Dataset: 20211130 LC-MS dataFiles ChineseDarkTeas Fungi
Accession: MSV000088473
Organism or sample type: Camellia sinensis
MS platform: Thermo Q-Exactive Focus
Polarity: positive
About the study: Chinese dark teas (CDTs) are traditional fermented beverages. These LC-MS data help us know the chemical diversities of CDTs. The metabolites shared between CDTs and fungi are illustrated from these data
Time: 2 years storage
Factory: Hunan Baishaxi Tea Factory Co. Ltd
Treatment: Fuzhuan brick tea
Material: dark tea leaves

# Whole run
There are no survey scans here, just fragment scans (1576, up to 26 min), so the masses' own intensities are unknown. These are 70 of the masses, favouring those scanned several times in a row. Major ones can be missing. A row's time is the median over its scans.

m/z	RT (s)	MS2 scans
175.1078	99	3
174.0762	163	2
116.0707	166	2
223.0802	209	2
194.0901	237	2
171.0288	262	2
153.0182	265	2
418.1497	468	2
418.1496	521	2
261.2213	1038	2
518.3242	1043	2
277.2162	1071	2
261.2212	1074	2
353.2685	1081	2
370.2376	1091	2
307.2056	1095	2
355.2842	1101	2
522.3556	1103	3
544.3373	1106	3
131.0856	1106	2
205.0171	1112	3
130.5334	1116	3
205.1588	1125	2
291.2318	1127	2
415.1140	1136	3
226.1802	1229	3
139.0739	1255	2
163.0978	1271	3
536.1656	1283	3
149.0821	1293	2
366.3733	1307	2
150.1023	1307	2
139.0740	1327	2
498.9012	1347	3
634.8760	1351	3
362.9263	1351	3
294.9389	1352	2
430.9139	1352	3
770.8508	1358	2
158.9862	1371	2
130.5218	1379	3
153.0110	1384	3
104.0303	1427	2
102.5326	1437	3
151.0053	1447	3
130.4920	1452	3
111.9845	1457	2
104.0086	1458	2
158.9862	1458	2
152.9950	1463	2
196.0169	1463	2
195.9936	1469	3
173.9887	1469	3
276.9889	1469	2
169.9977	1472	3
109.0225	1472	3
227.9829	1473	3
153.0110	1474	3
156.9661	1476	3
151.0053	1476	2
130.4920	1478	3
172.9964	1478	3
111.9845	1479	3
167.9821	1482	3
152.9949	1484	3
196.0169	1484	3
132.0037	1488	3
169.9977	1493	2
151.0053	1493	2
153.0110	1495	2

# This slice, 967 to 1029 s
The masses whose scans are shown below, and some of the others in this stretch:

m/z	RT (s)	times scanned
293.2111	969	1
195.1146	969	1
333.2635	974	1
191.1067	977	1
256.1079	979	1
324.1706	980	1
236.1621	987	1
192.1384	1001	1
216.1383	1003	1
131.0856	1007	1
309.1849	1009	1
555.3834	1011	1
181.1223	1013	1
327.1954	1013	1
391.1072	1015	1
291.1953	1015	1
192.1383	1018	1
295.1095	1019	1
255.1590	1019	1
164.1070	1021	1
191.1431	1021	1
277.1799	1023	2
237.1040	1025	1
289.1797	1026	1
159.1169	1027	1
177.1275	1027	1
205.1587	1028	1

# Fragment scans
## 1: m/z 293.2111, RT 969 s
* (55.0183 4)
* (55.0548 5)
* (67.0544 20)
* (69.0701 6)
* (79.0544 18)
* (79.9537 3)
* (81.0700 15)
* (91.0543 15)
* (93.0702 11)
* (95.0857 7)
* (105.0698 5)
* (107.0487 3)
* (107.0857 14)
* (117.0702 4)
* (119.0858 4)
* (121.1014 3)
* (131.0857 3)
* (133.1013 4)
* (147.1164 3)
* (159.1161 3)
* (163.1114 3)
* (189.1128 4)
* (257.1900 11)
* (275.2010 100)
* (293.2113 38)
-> Ion formula C18H29O3+; adduct and structure open. Class: Fatty Acyls.
Peak formulas, by exact mass:
55.0548 C4H7+
67.0544 C5H7+
69.0701 C5H9+
79.0544 C6H7+
81.0700 C6H9+
91.0543 C7H7+
93.0702 C7H9+
95.0857 C7H11+
105.0698 C8H9+
107.0857 C8H11+
119.0858 C9H11+
133.1013 C10H13+
257.1900 C18H25O+
275.2010 C18H27O2+
293.2113 C18H29O3+ (precursor)

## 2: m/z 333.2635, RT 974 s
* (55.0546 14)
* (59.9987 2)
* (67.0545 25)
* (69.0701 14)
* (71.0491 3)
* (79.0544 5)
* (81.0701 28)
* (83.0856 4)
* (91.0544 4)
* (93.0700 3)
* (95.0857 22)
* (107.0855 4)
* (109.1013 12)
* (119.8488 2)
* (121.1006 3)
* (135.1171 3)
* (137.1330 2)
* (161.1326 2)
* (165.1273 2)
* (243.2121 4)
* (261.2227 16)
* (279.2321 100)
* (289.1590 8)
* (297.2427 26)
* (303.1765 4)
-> C18H37O5+; most likely C18H36O5 as [M+H]+. No structure assigned. Class: Fatty Acyls.
Peak formulas, by exact mass:
55.0546 C4H7+
67.0545 C5H7+
69.0701 C5H9+
79.0544 C6H7+
81.0701 C6H9+
95.0857 C7H11+
109.1013 C8H13+
279.2321 C18H31O2+
297.2427 C18H33O3+

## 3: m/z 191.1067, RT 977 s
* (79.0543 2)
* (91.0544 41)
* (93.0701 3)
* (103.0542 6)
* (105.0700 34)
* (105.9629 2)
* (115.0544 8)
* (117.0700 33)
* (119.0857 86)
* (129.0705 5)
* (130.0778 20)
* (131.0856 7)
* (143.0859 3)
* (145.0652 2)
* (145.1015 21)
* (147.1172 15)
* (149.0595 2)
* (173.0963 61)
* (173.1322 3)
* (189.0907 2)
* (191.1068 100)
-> C12H15O2+; most likely C12H14O2 as [M+H]+. No structure assigned.
Peak formulas, by exact mass:
91.0544 C7H7+
103.0542 C8H7+
105.0700 C8H9+
115.0544 C9H7+
117.0700 C9H9+
119.0857 C9H11+
129.0705 C10H9+
130.0778 C10H10+•
131.0856 C10H11+
145.1015 C11H13+
147.1172 C11H15+
173.0963 C12H13O+
191.1068 C12H15O2+ (precursor)

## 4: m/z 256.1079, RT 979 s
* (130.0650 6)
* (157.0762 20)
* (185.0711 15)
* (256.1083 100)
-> C14H14N3O2+; most likely C14H13N3O2 as [M+H]+. No structure assigned.
Structure candidates for C14H13N3O2 [M+H]+, most likely first:
CC(N)C(=O)Nc1cccc(C#Cc2ccoc2)n1 (22%)
4-morpholin-4-yl-[1]benzofuro[3,2-d]pyrimidine, c1ccc2c(c1)oc1c(N3CCOCC3)ncnc12 (4%)
CCn1c(O)c(C=C2C=Nc3ccccc32)[nH]c1=O (3%)
not listed (71%)
Peak formulas, by exact mass:
130.0650 C9H8N+
157.0762 C10H9N2+
185.0711 C11H9N2O+
256.1083 C14H14N3O2+ (precursor)

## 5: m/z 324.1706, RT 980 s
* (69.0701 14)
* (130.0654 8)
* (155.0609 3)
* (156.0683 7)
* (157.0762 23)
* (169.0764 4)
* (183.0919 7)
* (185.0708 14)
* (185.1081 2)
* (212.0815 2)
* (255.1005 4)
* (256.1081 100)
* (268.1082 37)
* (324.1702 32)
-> C19H21N3O2, seen as [M+H]+. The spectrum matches neoechinulin A, c1(C=C2NC(=O)C(C)NC2=O)c(C(C)(C)C=C)[nH]c2ccccc12 (MSI level 2). Could also be C=CC(C)(C)c1[nH]c2ccccc2c1Cc1[nH]c(=O)c(C)nc1O. Class: Carboxylic acids and derivatives.
Peak formulas, by exact mass:
69.0701 C5H9+
130.0654 C9H8N+
157.0762 C10H9N2+
169.0764 C11H9N2+
183.0919 C12H11N2+
185.0708 C11H9N2O+
185.1081 C12H13N2+
256.1081 C14H14N3O2+
268.1082 C15H14N3O2+
324.1702 C19H22N3O2+ (precursor)

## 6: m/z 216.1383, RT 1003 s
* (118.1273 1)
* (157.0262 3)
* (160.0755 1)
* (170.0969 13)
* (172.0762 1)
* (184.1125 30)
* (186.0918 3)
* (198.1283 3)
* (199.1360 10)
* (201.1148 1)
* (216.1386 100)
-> C14H18NO+; most likely C14H17NO as [M+H]+. No structure assigned. Class: Quinolines and derivatives.
Peak formulas, by exact mass:
170.0969 C12H12N+
184.1125 C13H14N+
186.0918 C12H12NO+
198.1283 C14H16N+
199.1360 C14H17N+•
216.1386 C14H18NO+ (precursor)

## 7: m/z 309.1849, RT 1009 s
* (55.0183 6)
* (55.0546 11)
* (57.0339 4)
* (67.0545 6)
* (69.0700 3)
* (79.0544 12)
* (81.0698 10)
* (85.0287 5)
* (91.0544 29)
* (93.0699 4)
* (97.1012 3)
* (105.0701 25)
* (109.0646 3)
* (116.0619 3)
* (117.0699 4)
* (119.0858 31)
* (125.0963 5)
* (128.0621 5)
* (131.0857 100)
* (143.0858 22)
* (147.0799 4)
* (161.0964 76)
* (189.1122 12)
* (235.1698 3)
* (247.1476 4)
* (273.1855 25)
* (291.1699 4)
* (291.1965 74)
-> Ion formula C21H25O2+; adduct and structure open.
Peak formulas, by exact mass:
55.0183 C3H3O+
55.0546 C4H7+
67.0545 C5H7+
79.0544 C6H7+
81.0698 C6H9+
85.0287 C4H5O2+
91.0544 C7H7+
93.0699 C7H9+
105.0701 C8H9+
119.0858 C9H11+
125.0963 C8H13O+
131.0857 C10H11+
143.0858 C11H11+
147.0799 C10H11O+
161.0964 C11H13O+
247.1476 C19H19+

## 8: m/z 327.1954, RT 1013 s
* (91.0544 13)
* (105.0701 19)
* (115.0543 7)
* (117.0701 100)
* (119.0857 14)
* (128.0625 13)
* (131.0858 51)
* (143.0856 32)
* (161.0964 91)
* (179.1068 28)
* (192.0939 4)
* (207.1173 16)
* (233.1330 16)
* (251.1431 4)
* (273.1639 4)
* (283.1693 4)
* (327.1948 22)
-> Ion formula C21H27O3+; adduct and structure open. Class: Benzene and substituted derivatives.
Peak formulas, by exact mass:
91.0544 C7H7+
105.0701 C8H9+
115.0543 C9H7+
117.0701 C9H9+
119.0857 C9H11+
128.0625 C10H8+•
131.0858 C10H11+
143.0856 C11H11+
161.0964 C11H13O+
179.1068 C11H15O2+
207.1173 C16H15+
233.1330 C18H17+
251.1431 C18H19O+
327.1948 C21H27O3+ (precursor)

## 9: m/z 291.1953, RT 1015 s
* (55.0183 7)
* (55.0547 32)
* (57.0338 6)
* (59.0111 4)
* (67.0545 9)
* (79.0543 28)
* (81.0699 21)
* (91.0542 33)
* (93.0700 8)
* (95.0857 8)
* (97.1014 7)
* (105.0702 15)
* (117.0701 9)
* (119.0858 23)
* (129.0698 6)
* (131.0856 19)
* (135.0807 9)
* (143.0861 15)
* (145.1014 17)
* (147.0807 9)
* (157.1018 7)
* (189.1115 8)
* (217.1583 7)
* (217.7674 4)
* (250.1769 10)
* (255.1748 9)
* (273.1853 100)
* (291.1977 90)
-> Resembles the [M+H-H2O]+ spectrum of Prostaglandin A1 (CCCCCC(O)C=CC1C=CC(=O)C1CCCCCCC(=O)O, m/z 319.2268); the precursor differs by -C2H4. Ion formula C18H27O3+. Treat the relationship as a lead only.
Peak formulas, by exact mass:
55.0183 C3H3O+
55.0547 C4H7+
67.0545 C5H7+
79.0543 C6H7+
81.0699 C6H9+
91.0542 C7H7+
93.0700 C7H9+
95.0857 C7H11+
105.0702 C8H9+
117.0701 C9H9+
119.0858 C9H11+
129.0698 C10H9+
131.0856 C10H11+
135.0807 C9H11O+
143.0861 C11H11+
145.1014 C11H13+
147.0807 C10H11O+
157.1018 C12H13+
255.1748 C18H23O+
273.1853 C18H25O2+
291.1977 C18H27O3+ (precursor)

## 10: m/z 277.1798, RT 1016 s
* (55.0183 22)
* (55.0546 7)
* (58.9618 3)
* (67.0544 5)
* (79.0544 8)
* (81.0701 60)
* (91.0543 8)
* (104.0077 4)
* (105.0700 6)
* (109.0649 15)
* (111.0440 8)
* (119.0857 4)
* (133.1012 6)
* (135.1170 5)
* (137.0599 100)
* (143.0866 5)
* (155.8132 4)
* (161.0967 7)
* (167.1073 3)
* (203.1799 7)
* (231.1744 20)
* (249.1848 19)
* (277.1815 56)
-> Ion formula C17H25O3+; adduct and structure open.
Peak formulas, by exact mass:
55.0183 C3H3O+
55.0546 C4H7+
67.0544 C5H7+
79.0544 C6H7+
81.0701 C6H9+
91.0543 C7H7+
105.0700 C8H9+
109.0649 C7H9O+
111.0440 C6H7O2+
119.0857 C9H11+
133.1012 C10H13+
135.1170 C10H15+
137.0599 C8H9O2+
143.0866 C11H11+
161.0967 C11H13O+
203.1799 C15H23+
231.1744 C16H23O+
249.1848 C16H25O2+
277.1815 C17H25O3+ (precursor)

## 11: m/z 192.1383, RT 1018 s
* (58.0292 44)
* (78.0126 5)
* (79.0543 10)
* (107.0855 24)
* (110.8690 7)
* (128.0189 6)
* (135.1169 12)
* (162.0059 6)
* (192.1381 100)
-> C12H18NO+; most likely C12H17NO as [M+H]+. No structure assigned. Class: Benzene and substituted derivatives.
Structure candidates for C12H17NO [M+H]+, most likely first:
3,4-diethyl-N-methylbenzamide, CCc1ccc(C(=O)NC)cc1CC (8%)
3,5-diethyl-N-methylbenzamide, CCc1cc(CC)cc(C(=O)NC)c1 (6%)
not listed (86%)
Peak formulas, by exact mass:
58.0292 C2H4NO+
79.0543 C6H7+
107.0855 C8H11+
135.1169 C10H15+
192.1381 C12H18NO+ (precursor)

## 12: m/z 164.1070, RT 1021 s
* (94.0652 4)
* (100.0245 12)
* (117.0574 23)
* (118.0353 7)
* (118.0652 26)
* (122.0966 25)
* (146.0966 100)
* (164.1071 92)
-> C10H14NO+; most likely C10H13NO as [M+H]+. No structure assigned.
Peak formulas, by exact mass:
117.0574 C8H7N+•
118.0652 C8H8N+
122.0966 C8H12N+
146.0966 C10H12N+
164.1071 C10H14NO+ (precursor)

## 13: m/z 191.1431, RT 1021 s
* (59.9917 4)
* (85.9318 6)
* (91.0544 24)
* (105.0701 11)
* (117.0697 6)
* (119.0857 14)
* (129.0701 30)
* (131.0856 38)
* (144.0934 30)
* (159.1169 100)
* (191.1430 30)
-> Ion formula C13H19O+; adduct and structure open. Class: Benzene and substituted derivatives.
Peak formulas, by exact mass:
91.0544 C7H7+
105.0701 C8H9+
117.0697 C9H9+
119.0857 C9H11+
129.0701 C10H9+
131.0856 C10H11+
144.0934 C11H12+•
159.1169 C12H15+
191.1430 C13H19O+ (precursor)

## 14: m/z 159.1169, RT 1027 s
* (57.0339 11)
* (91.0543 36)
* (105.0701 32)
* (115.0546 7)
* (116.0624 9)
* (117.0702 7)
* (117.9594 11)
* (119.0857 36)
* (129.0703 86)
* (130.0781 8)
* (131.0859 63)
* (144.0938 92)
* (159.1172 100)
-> Ion formula C12H15+; adduct and structure open.
Peak formulas, by exact mass:
91.0543 C7H7+
105.0701 C8H9+
115.0546 C9H7+
117.0702 C9H9+
119.0857 C9H11+
129.0703 C10H9+
131.0859 C10H11+
144.0938 C11H12+•
159.1172 C12H15+ (precursor)

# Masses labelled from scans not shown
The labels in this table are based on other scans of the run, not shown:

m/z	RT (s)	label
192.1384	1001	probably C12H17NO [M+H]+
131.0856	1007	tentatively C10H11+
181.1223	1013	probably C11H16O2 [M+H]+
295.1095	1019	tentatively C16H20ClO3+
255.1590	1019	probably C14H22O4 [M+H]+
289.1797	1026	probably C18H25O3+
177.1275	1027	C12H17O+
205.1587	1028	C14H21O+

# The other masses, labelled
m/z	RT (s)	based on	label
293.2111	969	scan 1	C18H29O3+
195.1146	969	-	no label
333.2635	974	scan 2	probably C18H36O5 [M+H]+
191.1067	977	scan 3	probably C12H14O2 [M+H]+
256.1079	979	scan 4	probably C14H13N3O2 [M+H]+
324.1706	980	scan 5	putatively neoechinulin A or an isomer, C19H21N3O2 [M+H]+
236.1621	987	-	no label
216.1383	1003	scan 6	probably C14H17NO [M+H]+
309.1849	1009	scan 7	C21H25O2+
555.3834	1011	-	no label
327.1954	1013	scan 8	C21H27O3+
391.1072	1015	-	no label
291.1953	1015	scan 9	C18H27O3+
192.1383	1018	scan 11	probably C12H17NO [M+H]+
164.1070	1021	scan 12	probably C10H13NO [M+H]+
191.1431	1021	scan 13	C13H19O+
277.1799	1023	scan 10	C17H25O3+
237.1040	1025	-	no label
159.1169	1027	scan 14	C12H15+